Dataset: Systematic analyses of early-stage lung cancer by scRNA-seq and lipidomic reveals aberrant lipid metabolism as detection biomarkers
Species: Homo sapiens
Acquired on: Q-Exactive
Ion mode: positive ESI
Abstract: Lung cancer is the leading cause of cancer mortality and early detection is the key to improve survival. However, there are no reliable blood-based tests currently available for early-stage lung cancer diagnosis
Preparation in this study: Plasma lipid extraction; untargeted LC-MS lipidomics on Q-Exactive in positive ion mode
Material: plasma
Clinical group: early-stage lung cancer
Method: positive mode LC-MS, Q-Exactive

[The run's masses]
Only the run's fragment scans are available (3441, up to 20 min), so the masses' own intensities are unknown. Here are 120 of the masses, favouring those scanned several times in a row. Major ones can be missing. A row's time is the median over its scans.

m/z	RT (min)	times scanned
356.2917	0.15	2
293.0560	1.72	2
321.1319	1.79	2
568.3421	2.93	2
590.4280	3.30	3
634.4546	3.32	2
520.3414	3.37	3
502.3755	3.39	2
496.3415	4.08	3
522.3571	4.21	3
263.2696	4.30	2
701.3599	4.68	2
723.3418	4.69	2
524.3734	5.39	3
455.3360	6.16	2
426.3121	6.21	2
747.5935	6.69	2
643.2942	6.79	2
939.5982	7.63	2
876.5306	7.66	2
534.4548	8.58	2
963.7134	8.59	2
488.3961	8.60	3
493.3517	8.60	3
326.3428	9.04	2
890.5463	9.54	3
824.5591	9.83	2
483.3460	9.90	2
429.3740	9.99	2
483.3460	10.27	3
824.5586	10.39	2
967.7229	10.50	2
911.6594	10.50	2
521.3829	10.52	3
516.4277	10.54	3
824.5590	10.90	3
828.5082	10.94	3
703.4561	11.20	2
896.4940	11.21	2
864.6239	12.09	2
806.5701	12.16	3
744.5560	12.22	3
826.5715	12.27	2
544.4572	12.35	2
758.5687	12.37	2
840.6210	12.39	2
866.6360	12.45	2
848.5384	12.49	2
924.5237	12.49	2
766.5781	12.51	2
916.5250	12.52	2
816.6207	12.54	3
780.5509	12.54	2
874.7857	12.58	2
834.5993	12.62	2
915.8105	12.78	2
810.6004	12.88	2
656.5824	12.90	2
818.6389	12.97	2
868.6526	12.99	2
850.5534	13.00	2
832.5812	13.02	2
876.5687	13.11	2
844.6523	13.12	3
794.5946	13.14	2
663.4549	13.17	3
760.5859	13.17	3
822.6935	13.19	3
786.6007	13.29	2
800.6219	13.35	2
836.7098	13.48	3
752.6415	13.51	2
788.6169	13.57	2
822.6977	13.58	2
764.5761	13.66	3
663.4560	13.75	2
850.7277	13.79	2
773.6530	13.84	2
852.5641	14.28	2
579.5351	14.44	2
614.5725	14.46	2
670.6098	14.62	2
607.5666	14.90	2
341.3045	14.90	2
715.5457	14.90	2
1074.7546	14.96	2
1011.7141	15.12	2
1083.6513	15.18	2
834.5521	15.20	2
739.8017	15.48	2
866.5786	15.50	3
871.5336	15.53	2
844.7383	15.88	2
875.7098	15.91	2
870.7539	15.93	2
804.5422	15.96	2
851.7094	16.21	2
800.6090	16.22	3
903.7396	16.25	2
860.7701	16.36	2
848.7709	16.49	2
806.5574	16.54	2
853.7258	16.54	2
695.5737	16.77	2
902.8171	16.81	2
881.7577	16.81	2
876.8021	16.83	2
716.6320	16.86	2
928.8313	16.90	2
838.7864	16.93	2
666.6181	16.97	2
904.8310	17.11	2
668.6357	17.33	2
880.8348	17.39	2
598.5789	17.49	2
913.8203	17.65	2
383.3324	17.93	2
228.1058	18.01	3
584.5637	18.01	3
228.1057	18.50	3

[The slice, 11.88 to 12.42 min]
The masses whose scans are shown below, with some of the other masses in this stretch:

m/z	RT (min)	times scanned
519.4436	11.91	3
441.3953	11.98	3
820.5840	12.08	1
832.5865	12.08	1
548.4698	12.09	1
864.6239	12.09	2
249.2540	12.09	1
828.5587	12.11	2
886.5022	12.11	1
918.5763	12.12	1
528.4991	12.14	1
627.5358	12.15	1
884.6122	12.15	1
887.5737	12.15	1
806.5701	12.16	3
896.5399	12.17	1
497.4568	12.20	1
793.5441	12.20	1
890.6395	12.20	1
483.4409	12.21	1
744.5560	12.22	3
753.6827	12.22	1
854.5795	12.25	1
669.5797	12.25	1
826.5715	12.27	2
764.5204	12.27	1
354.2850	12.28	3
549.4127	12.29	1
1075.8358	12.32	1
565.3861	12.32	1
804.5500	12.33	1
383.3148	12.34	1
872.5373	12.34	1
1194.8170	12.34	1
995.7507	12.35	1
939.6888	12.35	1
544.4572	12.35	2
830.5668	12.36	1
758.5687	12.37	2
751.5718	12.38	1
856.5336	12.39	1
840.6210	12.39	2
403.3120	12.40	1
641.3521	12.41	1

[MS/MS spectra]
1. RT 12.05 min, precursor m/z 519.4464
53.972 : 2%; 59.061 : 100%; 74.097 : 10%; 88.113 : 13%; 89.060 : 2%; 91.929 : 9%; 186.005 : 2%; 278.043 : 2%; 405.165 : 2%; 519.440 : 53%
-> Low-mass fragments fit 88.113 C5H14N+, 74.097 C4H12N+, 59.061 C2H7N2+. No confident formula. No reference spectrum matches.

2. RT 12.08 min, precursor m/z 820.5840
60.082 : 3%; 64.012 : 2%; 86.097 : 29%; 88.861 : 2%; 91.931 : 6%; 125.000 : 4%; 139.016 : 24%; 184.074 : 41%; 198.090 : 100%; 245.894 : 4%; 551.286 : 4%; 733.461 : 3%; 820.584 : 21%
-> Tentative composition C47H83NO8P+.
Assigned peaks: 820.584 C47H83NO8P+ precursor; 198.090 C6H17NO4P+; 184.074 C5H15NO4P+; 139.016 C3H8O4P+; 86.097 C5H12N+

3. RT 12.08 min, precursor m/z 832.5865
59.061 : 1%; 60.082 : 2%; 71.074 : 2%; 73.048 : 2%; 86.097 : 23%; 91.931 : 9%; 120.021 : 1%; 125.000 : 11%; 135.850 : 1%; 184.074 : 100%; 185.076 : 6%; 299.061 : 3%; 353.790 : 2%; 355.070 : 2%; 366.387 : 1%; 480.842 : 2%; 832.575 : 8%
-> phosphatidylcholine; PC 40:7; C48H82NO8P; [M+H]+.
Assigned peaks: 184.074 C5H15NO4P+; 125.000 C2H6O4P+; 86.097 C5H12N+

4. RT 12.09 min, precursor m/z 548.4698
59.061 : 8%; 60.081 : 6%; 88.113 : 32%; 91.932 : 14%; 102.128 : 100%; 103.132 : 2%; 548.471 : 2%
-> Low-mass fragments fit 102.128 C6H16N+, 88.113 C5H14N+, 60.081 C3H10N+, 59.061 C2H7N2+. Formula candidates: C35H58N5+, score 0.08. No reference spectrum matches.

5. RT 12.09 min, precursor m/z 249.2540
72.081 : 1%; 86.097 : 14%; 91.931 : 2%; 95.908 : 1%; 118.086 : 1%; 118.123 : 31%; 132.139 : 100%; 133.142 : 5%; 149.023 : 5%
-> Low-mass fragments fit 132.139 C7H18NO+, 118.123 C6H16NO+. No confident formula. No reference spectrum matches.

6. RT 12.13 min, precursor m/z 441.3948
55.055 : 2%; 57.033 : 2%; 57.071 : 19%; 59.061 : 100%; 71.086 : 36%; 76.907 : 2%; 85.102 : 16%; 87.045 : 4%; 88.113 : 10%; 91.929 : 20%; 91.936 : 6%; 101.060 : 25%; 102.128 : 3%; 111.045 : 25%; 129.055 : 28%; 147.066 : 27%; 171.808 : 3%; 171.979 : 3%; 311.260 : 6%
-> Likely formula C27H52O4 ([M+H]+, ion C27H53O4+). Estimated probability 0.89. Class: Fatty Acyls.
Assigned peaks: 311.260 C19H35O3+; 147.066 C6H11O4+; 129.055 C6H9O3+; 111.045 C6H7O2+; 101.060 C5H9O2+; 87.045 C4H7O2+; 85.102 C6H13+; 71.086 C5H11+; 57.071 C4H9+
Candidates for C27H52O4 [M+H]+, with the chance of each: CCCCCCCCCCCCCOC(=O)CCCCC(=O)OCCCCCCCC (in silico) (0.14); other (0.86)

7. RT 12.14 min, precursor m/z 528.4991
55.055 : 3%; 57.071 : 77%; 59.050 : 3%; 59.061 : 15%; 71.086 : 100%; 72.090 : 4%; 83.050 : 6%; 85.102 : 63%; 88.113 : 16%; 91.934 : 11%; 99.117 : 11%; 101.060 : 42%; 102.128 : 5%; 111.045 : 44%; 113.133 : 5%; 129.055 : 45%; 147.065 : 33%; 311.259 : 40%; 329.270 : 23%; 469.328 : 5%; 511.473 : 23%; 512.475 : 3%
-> Composition C32H66NO4+; not identified further. Estimated probability 1.00.
Assigned peaks: 511.473 C32H63O4+; 329.270 C19H37O4+; 147.065 C6H11O4+; 129.055 C6H9O3+; 113.133 C8H17+; 111.045 C6H7O2+; 101.060 C5H9O2+; 99.117 C7H15+; 85.102 C6H13+; 83.050 C5H7O+; 71.086 C5H11+; 57.071 C4H9+

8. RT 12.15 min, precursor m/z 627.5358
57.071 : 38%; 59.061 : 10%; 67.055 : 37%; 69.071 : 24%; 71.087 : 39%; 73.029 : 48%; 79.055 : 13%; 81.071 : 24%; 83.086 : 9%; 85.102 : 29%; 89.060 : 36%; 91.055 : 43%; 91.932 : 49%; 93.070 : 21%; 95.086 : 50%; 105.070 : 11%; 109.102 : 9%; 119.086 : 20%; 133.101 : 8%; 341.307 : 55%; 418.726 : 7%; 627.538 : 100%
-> Tentative composition C41H71O4+.
Assigned peaks: 627.538 C41H71O4+ precursor; 341.307 C21H41O3+; 133.101 C10H13+; 119.086 C9H11+; 109.102 C8H13+; 105.070 C8H9+; 95.086 C7H11+; 93.070 C7H9+; 91.055 C7H7+; 85.102 C6H13+; 83.086 C6H11+; 81.071 C6H9+; 79.055 C6H7+; 73.029 C3H5O2+; 71.087 C5H11+; 69.071 C5H9+; 67.055 C5H7+; 57.071 C4H9+

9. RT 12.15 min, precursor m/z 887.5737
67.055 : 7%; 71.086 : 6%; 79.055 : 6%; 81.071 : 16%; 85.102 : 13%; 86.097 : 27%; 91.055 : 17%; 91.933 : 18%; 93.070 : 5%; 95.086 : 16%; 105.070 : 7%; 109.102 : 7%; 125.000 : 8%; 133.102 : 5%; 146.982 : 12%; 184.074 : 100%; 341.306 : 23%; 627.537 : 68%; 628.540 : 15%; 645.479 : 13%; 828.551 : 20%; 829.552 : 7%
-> Low-mass fragments fit 133.102 C10H13+, 109.102 C8H13+, 105.070 C8H9+, 95.086 C7H11+, 93.070 C7H9+, 91.055 C7H7+, 86.097 C5H12N+, 85.102 C6H13+, 81.071 C6H9+, 79.055 C6H7+, 71.086 C5H11+, 67.055 C5H7+. Often a marker: 91.055 (benzyl or tropylium); isomers are possible. No confident formula. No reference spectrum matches.

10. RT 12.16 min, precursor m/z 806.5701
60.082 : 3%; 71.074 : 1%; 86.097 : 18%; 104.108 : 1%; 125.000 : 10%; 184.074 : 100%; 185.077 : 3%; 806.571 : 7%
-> [M+H]+ of PC 38:6, C46H80NO8P (rule-based lipid annotation).
Assigned peaks: 806.571 C46H81NO8P+ precursor; 184.074 C5H15NO4P+; 125.000 C2H6O4P+; 86.097 C5H12N+

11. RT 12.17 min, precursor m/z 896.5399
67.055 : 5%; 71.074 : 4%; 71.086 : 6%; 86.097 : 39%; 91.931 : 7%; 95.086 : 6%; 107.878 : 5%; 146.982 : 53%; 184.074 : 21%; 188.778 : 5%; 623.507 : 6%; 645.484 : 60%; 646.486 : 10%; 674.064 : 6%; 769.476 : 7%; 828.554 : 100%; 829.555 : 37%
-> Low-mass fragments fit 95.086 C7H11+, 86.097 C5H12N+, 71.086 C5H11+. No confident formula. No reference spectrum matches.

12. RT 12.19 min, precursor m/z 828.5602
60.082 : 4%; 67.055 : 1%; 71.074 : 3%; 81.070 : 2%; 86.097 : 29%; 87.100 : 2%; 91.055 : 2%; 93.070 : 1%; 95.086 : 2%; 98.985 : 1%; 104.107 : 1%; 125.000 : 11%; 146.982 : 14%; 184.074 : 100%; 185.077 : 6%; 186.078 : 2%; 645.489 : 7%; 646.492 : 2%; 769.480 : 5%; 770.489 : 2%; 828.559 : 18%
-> Appears at about the same time as scan 10, and together they fit one molecule, C46H80NO8P, as [M+H]+ there and [M+Na]+ here. So this ion is probably C46H80NNaO8P+.
Assigned peaks: 828.559 C46H80NNaO8P+ precursor; 769.480 C43H71NaO8P+; 146.982 C2H5NaO4P+; 86.097 C5H12N+; 60.082 C3H10N+

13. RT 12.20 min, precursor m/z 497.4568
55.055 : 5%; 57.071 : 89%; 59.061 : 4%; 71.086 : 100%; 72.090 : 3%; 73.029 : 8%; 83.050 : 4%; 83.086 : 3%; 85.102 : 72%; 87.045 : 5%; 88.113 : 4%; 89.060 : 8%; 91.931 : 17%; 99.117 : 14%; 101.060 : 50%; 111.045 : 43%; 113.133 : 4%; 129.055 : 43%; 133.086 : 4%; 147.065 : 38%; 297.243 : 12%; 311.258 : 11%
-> Composition C31H61O4+; not identified further. Estimated probability 0.98.
Assigned peaks: 311.258 C19H35O3+; 297.243 C18H33O3+; 147.065 C6H11O4+; 129.055 C6H9O3+; 111.045 C6H7O2+; 101.060 C5H9O2+; 99.117 C7H15+; 87.045 C4H7O2+; 85.102 C6H13+; 83.050 C5H7O+; 73.029 C3H5O2+; 71.086 C5H11+; 57.071 C4H9+; 55.055 C4H7+

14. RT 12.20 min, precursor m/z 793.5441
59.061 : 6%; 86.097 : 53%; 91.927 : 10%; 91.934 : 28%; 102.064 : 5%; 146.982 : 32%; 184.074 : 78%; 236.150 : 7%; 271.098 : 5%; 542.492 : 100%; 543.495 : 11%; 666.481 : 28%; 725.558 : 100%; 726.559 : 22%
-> Low-mass fragments fit 86.097 C5H12N+, 59.061 C2H7N2+. No confident formula. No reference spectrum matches.

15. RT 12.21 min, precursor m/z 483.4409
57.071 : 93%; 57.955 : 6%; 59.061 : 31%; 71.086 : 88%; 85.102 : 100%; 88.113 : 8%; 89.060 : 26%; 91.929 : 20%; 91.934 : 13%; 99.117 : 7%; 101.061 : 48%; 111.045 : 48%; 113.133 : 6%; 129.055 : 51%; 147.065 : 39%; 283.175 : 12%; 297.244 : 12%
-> Likely formula C30H58O4 ([M+H]+, ion C30H59O4+). Estimated probability 0.97.
Assigned peaks: 297.244 C18H33O3+; 147.065 C6H11O4+; 129.055 C6H9O3+; 113.133 C8H17+; 111.045 C6H7O2+; 101.061 C5H9O2+; 99.117 C7H15+; 85.102 C6H13+; 71.086 C5H11+; 57.071 C4H9+
Candidates for C30H58O4 [M+H]+, with the chance of each: bis(10-methylundecyl) hexanedioate, CC(C)CCCCCCCCCOC(=O)CCCCC(=O)OCCCCCCCCCC(C)C (0.24); didodecyl hexanedioate, CCCCCCCCCCCCOC(=O)CCCCC(=O)OCCCCCCCCCCCC (0.09); bis(2-ethyldecyl) hexanedioate, CCCCCCCCC(CC)COC(=O)CCCCC(=O)OCC(CC)CCCCCCCC (0.05); bis(2-butyloctyl) hexanedioate, CCCCCCC(CCCC)COC(=O)CCCCC(=O)OCC(CCCC)CCCCCC (0.04); other (0.58)

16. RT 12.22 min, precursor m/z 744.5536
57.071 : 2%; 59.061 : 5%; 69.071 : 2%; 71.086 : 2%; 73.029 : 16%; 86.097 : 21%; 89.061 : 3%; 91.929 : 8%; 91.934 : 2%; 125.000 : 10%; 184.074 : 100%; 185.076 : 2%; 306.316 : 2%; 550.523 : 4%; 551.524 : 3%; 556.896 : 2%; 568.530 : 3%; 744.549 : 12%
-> Composition C41H79NO8P+; not identified further. Estimated probability 0.99.
Assigned peaks: 744.549 C41H79NO8P+ precursor; 550.523 C35H68NO3+; 184.074 C5H15NO4P+; 125.000 C2H6O4P+; 86.097 C5H12N+; 73.029 C3H5O2+

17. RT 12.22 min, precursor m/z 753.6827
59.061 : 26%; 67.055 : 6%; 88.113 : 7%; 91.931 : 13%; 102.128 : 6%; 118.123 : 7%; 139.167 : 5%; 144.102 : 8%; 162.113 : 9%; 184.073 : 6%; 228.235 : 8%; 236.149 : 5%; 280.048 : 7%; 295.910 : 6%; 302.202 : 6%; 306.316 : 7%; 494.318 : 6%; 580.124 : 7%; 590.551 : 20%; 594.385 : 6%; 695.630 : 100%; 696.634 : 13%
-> Low-mass fragments fit 118.123 C6H16NO+, 102.128 C6H16N+, 88.113 C5H14N+, 67.055 C5H7+, 59.061 C2H7N2+. No confident formula. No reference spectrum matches.

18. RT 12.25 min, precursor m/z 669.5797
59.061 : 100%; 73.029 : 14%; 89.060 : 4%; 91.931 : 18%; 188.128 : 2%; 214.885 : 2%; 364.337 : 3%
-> Tentative composition C39H77N2O6+. Another ion of the same compound would help confirm this. Estimated probability 0.75.
Assigned peaks: 73.029 C3H5O2+; 59.061 C2H7N2+

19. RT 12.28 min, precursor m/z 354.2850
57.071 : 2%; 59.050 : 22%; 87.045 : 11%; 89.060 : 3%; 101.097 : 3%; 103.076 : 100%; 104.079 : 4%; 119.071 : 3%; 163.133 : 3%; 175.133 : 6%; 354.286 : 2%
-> Likely formula C17H36O6 ([M+NH4]+, ion C17H40NO6+). Estimated probability 0.95. Class: Organooxygen compounds.
Assigned peaks: 354.286 C17H40NO6+ precursor; 175.133 C9H19O3+; 103.076 C5H11O2+; 87.045 C4H7O2+; 59.050 C3H7O+
Candidates for C17H36O6 [M+NH4]+, with the chance of each: CCCCOCCOCCOCOCCOCCOCCCC (0.42); other (0.58)

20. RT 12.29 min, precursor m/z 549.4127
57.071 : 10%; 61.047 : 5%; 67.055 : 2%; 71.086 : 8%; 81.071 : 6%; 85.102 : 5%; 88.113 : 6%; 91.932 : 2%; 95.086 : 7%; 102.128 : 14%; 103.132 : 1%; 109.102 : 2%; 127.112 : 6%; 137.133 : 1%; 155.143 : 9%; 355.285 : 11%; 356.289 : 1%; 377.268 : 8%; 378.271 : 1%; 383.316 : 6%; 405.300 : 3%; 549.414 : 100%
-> Composition C31H58NaO6+; not identified further. Estimated probability 1.00.
Assigned peaks: 549.414 C31H58NaO6+ precursor; 405.300 C23H42NaO4+; 377.268 C21H38NaO4+; 155.143 C10H19O+; 137.133 C10H17+; 127.112 C8H15O+; 109.102 C8H13+; 95.086 C7H11+; 85.102 C6H13+; 81.071 C6H9+; 71.086 C5H11+; 67.055 C5H7+; 57.071 C4H9+

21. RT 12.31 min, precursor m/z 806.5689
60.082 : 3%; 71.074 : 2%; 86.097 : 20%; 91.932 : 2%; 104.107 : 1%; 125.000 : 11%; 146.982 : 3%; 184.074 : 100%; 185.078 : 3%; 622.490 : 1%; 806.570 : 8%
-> Lipid PC 38:6 (C46H80NO8P, [M+H]+); chains and positions are not fixed. Estimated probability 0.99.
Assigned peaks: 806.570 C46H81NO8P+ precursor; 184.074 C5H15NO4P+; 125.000 C2H6O4P+; 86.097 C5H12N+

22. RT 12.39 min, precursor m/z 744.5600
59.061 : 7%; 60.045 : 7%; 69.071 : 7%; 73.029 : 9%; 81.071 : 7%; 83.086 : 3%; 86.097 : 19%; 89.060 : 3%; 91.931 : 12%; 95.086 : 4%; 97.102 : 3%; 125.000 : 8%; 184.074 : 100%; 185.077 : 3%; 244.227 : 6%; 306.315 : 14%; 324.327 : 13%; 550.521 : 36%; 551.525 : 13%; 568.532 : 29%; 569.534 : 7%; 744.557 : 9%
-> Precursor loses C6H8O6 to 568.532. Low-mass fragments fit 86.097 C5H12N+, 81.071 C6H9+, 73.029 C3H5O2+, 69.071 C5H9+, 60.045 C2H6NO+, 59.061 C2H7N2+. No confident formula. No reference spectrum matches.

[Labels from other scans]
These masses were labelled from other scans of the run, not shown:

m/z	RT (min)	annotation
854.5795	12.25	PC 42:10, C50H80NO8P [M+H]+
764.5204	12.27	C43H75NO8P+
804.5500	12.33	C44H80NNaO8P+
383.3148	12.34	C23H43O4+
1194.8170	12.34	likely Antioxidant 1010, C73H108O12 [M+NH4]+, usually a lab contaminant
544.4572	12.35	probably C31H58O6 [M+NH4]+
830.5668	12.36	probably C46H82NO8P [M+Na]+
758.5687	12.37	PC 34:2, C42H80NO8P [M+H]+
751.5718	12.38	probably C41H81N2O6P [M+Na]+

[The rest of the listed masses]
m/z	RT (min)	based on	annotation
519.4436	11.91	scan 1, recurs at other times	no label (perhaps background, or a peak's tail)
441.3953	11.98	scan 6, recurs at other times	probably C27H52O4 [M+H]+ (perhaps background, or a peak's tail)
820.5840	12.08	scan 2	tentatively C47H83NO8P+
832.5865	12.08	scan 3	PC 40:7, C48H82NO8P [M+H]+
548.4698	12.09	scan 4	no label
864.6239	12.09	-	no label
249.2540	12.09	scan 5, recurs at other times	no label (perhaps background, or a peak's tail)
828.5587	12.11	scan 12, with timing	probably [M+Na]+ of the molecule that gives 806.5701 (PC 38:6)
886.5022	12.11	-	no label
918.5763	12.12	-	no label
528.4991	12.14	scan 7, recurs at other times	C32H66NO4+ (perhaps background, or a peak's tail)
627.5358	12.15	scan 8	tentatively C41H71O4+
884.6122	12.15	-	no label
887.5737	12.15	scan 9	no label
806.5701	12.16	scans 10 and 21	PC 38:6, C46H80NO8P [M+H]+
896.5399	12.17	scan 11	no label
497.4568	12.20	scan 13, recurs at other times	C31H61O4+ (perhaps background, or a peak's tail)
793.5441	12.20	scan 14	no label
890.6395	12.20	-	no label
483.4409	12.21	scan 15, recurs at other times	probably C30H58O4 [M+H]+ (perhaps background, or a peak's tail)
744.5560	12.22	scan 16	C41H79NO8P+
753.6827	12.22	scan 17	no label
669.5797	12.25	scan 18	tentatively C39H77N2O6+
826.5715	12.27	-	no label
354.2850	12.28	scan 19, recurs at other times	probably C17H36O6 [M+NH4]+ (perhaps background, or a peak's tail)
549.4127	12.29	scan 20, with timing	probably [M+Na]+ of the molecule that gives 544.4572 (C31H58O6)
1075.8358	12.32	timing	probably [2M+Na]+ of the molecule that gives 544.4572 (C31H58O6)
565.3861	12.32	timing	probably [M+K]+ of the molecule that gives 544.4572 (C31H58O6)
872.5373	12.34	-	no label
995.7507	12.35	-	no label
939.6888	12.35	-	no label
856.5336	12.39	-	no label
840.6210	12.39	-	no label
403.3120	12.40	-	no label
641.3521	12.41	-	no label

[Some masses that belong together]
- At 12.16 min, 2 masses probably come from one molecule, PC 38:6 (C46H80NO8P): 806.5701 [M+H]+ and 828.5587 [M+Na]+.
- At 12.35 min, 4 masses probably come from one molecule, C31H58O6: 544.4572 [M+NH4]+, 549.4127 [M+Na]+, 565.3861 [M+K]+ and 1075.8358 [2M+Na]+.